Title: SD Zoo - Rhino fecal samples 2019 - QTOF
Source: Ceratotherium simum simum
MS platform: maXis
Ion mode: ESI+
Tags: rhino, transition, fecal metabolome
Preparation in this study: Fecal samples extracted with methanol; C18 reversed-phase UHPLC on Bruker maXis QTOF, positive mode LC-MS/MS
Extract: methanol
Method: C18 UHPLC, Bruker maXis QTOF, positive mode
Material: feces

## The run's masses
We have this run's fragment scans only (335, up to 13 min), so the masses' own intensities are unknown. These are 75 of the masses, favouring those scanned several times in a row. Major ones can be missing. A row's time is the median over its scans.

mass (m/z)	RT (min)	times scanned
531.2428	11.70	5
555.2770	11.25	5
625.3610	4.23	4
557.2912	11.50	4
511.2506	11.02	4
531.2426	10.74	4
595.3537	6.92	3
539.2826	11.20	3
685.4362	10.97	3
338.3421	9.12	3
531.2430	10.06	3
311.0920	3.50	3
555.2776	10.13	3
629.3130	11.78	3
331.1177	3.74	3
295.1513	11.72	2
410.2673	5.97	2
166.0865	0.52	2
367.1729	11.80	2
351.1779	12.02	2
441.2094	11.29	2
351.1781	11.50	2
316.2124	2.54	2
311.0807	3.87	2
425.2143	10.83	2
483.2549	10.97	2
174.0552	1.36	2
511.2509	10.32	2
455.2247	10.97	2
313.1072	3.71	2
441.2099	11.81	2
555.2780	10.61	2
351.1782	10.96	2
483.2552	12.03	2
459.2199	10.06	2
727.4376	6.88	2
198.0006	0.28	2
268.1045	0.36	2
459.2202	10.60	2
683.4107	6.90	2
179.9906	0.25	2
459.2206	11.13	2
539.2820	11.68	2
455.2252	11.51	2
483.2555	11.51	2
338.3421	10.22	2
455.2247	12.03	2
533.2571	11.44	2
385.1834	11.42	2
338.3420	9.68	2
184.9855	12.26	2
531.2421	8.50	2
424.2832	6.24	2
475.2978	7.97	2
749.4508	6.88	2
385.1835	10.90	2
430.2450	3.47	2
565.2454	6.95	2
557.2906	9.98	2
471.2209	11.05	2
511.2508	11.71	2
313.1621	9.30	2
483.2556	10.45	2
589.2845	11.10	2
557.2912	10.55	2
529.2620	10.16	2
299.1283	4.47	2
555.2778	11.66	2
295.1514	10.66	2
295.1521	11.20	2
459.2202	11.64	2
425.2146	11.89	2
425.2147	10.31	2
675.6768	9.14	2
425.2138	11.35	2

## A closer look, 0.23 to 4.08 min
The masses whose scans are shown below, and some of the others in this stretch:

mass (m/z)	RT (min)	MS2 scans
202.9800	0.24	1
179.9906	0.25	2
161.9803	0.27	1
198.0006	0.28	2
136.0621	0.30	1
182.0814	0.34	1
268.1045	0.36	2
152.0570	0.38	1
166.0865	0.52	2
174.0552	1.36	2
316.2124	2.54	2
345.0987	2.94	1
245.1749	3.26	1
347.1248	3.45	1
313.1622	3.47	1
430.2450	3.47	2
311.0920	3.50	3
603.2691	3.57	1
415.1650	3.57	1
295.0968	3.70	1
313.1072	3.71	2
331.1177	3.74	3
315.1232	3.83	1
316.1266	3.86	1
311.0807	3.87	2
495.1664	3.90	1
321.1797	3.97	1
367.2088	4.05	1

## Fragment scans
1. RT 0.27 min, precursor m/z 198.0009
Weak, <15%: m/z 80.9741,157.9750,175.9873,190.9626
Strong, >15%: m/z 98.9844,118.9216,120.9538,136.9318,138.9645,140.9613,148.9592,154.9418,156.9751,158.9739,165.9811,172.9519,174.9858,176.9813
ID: Likely inorganic or metal-containing ion. Estimated probability 0.80.

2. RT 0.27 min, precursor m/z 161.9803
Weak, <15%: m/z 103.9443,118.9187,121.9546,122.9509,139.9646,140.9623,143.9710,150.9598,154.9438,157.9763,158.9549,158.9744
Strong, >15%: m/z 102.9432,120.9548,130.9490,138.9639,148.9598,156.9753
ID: Likely inorganic or metal-containing ion. Estimated probability 0.80.

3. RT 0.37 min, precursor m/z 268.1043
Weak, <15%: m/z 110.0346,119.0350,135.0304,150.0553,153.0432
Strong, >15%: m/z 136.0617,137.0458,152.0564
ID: Tentatively Adenosine, Nc1ncnc2c1ncn2C1OC(CO)C(O)C1O (C10H13N5O4, [M+H]+). Estimated probability 0.65. Likely class: Purine nucleosides.
Candidates for C10H13N5O4 [M+H]+, with the chance of each:
Adenosine, Nc1ncnc2c1ncn2C1OC(CO)C(O)C1O: 0.65
2'-Deoxyguanosine, N=c1nc(O)c2ncn(C3CC(O)C(CO)O3)c2[nH]1: 0.03
other: 0.32
Peak formulas, by exact mass:
110.0346: C4H4N3O+
135.0304: C5H3N4O+
136.0617: C5H6N5+
150.0553: C8H8NO2+
152.0564: C5H6N5O+

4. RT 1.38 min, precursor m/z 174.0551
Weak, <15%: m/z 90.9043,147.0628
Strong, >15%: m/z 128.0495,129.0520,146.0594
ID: Tentatively 2-quinolinecarboxylic acid, O=C(O)c1ccc2ccccc2n1 (C10H7NO2, [M+H]+). Estimated probability 0.64.
Candidates for C10H7NO2 [M+H]+, with the chance of each:
2-quinolinecarboxylic acid, O=C(O)c1ccc2ccccc2n1: 0.64
other: 0.36
Peak formulas, by exact mass:
128.0495: C9H6N+ (loss of CH2O2)
146.0594: C9H8NO+ (loss of CO)

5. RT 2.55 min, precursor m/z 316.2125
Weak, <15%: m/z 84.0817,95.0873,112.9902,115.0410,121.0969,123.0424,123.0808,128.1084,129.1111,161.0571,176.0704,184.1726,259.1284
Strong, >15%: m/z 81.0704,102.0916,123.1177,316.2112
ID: Likely formula C16H29NO5 ([M+H]+, ion C16H30NO5+). Estimated probability 0.88.
Candidates for C16H29NO5 [M+H]+, with the chance of each:
COC(=O)CCC(=O)OCCN1C(C)(C)CC(O)CC1(C)C: 0.11
CC1(C)CC(OC(=O)CCCC(=O)O)CC(C)(C)N1CCO (in silico): 0.03
COC(=O)CCC(=O)OC1CC(C)(C)N(CCO)C(C)(C)C1 (in silico): 0.03
other: 0.83
Peak formulas, by exact mass:
81.0704: C6H9+
84.0817: C5H10N+
102.0916: C5H12NO+
123.0808: C8H11O+
123.1177: C9H15+
128.1084: C7H14NO+
316.2112: precursor

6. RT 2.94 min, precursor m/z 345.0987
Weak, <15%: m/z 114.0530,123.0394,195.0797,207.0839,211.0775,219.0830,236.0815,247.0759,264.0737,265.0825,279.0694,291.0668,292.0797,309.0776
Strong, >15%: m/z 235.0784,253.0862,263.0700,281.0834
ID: Likely formula C18H16O7 ([M+H]+, ion C18H17O7+). A better scan would help confirm this. Estimated probability 0.74.
Peak formulas, by exact mass:
195.0797: C14H11O+
247.0759: C17H11O2+
253.0862: C16H13O3+ (loss of C2H4O4)
263.0700: C17H11O3+
281.0834: C17H13O4+ (loss of CH2O2 + H2O)
291.0668: C18H11O4+ (loss of 3 H2O)
309.0776: C18H13O5+ (loss of 2 H2O)

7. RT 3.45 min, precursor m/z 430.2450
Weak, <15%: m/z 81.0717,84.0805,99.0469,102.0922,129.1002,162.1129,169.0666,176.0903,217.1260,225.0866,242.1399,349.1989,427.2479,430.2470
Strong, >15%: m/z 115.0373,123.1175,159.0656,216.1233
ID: [M+H]+ of C21H35NO8, probably COC(=O)CCC(=O)OCCN1C(C)(C)CC(OC(=O)CCC(=O)OC)CC1(C)C. Estimated probability 0.78. Likely class: Carboxylic acids and derivatives.
Candidates for C21H35NO8 [M+H]+, with the chance of each:
COC(=O)CCC(=O)OCCN1C(C)(C)CC(OC(=O)CCC(=O)OC)CC1(C)C: 0.78
other: 0.22
Peak formulas, by exact mass:
84.0805: C5H10N+ tetrahydropyridinium (piperidine type)
102.0922: C5H12NO+
123.1175: C9H15+
159.0656: C7H11O4+ (*CCOC(=O)CCC(=O)OC)
216.1233: C10H18NO4+
242.1399: C12H20NO4+
349.1989: C20H29O5+
430.2470: precursor

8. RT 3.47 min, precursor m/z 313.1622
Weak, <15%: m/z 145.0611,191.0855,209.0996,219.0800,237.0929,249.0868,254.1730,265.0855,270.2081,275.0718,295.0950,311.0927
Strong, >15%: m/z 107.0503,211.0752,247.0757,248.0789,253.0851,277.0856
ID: Probably not a sample metabolite as such: calcium adduct ion, CaC14H29N2OS+. Estimated probability 0.51.

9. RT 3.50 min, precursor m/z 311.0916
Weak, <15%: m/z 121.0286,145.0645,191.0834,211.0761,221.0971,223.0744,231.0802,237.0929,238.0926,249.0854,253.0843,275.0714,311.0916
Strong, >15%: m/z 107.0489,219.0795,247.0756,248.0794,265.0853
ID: Likely formula C18H14O5 ([M+H]+, ion C18H15O5+). Estimated probability 0.88.
Peak formulas, by exact mass:
107.0489: C7H7O+
121.0286: C7H5O2+
145.0645: C10H9O+
211.0761: C14H11O2+
219.0795: C16H11O+ (loss of C2H4O4)
221.0971: C16H13O+ (loss of C2H2O4)
223.0744: C15H11O2+ (loss of C3H4O3)
231.0802: C17H11O+ (loss of CH4O4)
237.0929: C16H13O2+ (loss of C2H2O3)
247.0756: C17H11O2+ (loss of CH2O2 + H2O)
253.0843: C16H13O3+ (loss of C2H2O2)
265.0853: C17H13O3+ (loss of CH2O2)
275.0714: C18H11O3+ (loss of 2 H2O)
311.0916: precursor

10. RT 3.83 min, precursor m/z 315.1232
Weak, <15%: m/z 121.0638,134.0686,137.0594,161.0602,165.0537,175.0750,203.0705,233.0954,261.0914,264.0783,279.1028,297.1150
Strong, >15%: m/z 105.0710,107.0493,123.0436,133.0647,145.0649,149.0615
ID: Likely formula C18H18O5 ([M+H]+, ion C18H19O5+). Estimated probability 0.95. Likely class: Furanoid lignans.
Candidates for C18H18O5 [M+H]+, with the chance of each:
5-Hydroxyenterolactone, O=C1OCC(Cc2cccc(O)c2)C1Cc1cc(O)cc(O)c1: 0.26
4'-Hydroxyenterolactone, O=C1OCC(Cc2ccc(O)c(O)c2)C1Cc1cccc(O)c1: 0.10
4-Hydroxyenterolactone, O=C1OCC(Cc2cccc(O)c2)C1Cc1ccc(O)c(O)c1: 0.08
6'-Hydroxyenterolactone, O=C1OCC(Cc2cc(O)ccc2O)C1Cc1cccc(O)c1: 0.04
6-Hydroxyenterolactone, O=C1OCC(Cc2cccc(O)c2)C1Cc1cc(O)ccc1O: 0.04
other: 0.48
Peak formulas, by exact mass:
105.0710: C8H9+
107.0493: C7H7O+
133.0647: C9H9O+
145.0649: C10H9O+
161.0602: C10H9O2+
175.0750: C11H11O2+
203.0705: C12H11O3+
233.0954: C17H13O+
261.0914: C18H13O2+ (loss of 3 H2O)
279.1028: C18H15O3+ (loss of 2 H2O)

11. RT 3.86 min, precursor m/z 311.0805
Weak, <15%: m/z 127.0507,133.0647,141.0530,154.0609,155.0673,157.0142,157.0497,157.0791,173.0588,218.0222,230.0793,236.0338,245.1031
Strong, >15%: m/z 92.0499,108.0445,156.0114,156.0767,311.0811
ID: [M+H]+ of C12H14N4O4S, probably Sulfadimethoxine, COc1cc(NS(=O)(=O)c2ccc(N)cc2)nc(OC)n1. Estimated probability 0.79. Likely class: Benzene and substituted derivatives.
Candidates for C12H14N4O4S [M+H]+, with the chance of each:
Sulfadimethoxine, COc1cc(NS(=O)(=O)c2ccc(N)cc2)nc(OC)n1: 0.79
sulphamoprine, COc1cc(OC)nc(NS(=O)(=O)c2ccc(N)cc2)n1: 0.09
Sulfadoxine, COc1ncnc(NS(=O)(=O)c2ccc(N)cc2)c1OC: 0.05
other: 0.07
Peak formulas, by exact mass:
92.0499: C6H6N+ (*c1ccc(N)cc1)
108.0445: C6H6NO+
133.0647: C9H9O+
154.0609: C6H8N3O2+ (*Nc1cc(OC)nc(OC)n1)
156.0114: C6H6NO2S+ (*S(=O)(=O)c1ccc(N)cc1)
156.0767: C6H10N3O2+ (*Nc1cc(OC)nc(OC)n1)
218.0222: C6H8N3O4S+ (*S(=O)(=O)Nc1cc(OC)nc(OC)n1)
245.1031: C12H13N4O2+ (loss of H2O2S)
311.0811: precursor

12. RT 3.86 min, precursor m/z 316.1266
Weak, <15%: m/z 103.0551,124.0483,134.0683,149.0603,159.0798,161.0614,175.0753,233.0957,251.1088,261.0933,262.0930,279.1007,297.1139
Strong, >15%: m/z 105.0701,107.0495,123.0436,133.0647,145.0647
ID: Low-mass fragments fit 105.0701 C8H9+, 103.0551 C8H7+.

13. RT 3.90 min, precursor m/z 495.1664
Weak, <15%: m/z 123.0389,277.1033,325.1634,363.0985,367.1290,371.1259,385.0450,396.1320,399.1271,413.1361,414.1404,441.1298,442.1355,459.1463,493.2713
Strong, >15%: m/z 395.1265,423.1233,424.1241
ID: Ion formula probably C27H27O9+. This ion alone may not settle the call. Estimated probability 0.71.
Peak formulas, by exact mass:
371.1259: C24H19O4+
395.1265: C26H19O4+
413.1361: C26H21O5+
423.1233: C27H19O5+
459.1463: C27H23O7+ (loss of 2 H2O)

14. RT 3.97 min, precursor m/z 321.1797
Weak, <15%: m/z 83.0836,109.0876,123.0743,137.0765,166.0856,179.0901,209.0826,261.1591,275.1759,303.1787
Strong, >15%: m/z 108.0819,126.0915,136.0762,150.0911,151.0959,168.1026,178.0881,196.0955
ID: Likely formula C17H24N2O4 ([M+H]+, ion C17H25N2O4+). Estimated probability 0.88.
Peak formulas, by exact mass:
108.0819: C7H10N+
126.0915: C7H12NO+
136.0762: C8H10NO+
150.0911: C9H12NO+
166.0856: C9H12NO2+
168.1026: C9H14NO2+
196.0955: C10H14NO3+
261.1591: C15H21N2O2+ (loss of C2H4O2)
275.1759: C16H23N2O2+ (loss of CH2O2)

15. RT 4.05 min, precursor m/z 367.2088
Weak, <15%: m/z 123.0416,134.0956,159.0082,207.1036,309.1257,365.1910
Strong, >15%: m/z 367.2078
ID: Ion formula probably C18H32NaO6+. A better scan would help confirm this.

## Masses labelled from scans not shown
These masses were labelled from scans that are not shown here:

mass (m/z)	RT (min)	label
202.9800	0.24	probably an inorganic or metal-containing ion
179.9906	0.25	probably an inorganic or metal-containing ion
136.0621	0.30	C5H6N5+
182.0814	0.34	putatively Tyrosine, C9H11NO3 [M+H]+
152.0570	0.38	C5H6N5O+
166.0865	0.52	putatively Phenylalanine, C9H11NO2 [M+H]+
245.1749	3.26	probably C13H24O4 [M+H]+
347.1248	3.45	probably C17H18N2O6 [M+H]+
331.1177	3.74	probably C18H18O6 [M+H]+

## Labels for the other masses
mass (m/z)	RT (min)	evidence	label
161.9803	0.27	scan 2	probably an inorganic or metal-containing ion
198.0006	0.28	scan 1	probably an inorganic or metal-containing ion
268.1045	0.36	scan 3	tentatively Adenosine, C10H13N5O4 [M+H]+
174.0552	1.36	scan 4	tentatively 2-quinolinecarboxylic acid, C10H7NO2 [M+H]+
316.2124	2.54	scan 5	probably C16H29NO5 [M+H]+
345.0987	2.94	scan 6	probably C18H16O7 [M+H]+
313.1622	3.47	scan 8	probably a calcium adduct ion
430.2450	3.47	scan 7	likely COC(=O)CCC(=O)OCCN1C(C)(C)CC(OC(=O)CCC(=O)OC)CC1(C)C, C21H35NO8 [M+H]+, usually a lab contaminant
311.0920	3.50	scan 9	probably C18H14O5 [M+H]+
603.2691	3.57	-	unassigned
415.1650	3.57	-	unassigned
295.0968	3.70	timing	probably [M+H-2H2O]+ of the molecule that gives 331.1177 (C18H18O6)
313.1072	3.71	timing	probably [M+H-H2O]+ of the molecule that gives 331.1177 (C18H18O6)
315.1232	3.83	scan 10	probably C18H18O5 [M+H]+
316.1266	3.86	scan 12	unassigned
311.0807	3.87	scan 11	likely Sulfadimethoxine, C12H14N4O4S [M+H]+, often an added standard
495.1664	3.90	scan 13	tentatively C27H27O9+
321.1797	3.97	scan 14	probably C17H24N2O4 [M+H]+
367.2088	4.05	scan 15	tentatively C18H32NaO6+

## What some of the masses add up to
- At 3.74 min, 3 masses probably come from one molecule, C18H18O6: 331.1177 [M+H]+, 313.1072 [M+H-H2O]+ and 295.0968 [M+H-2H2O]+.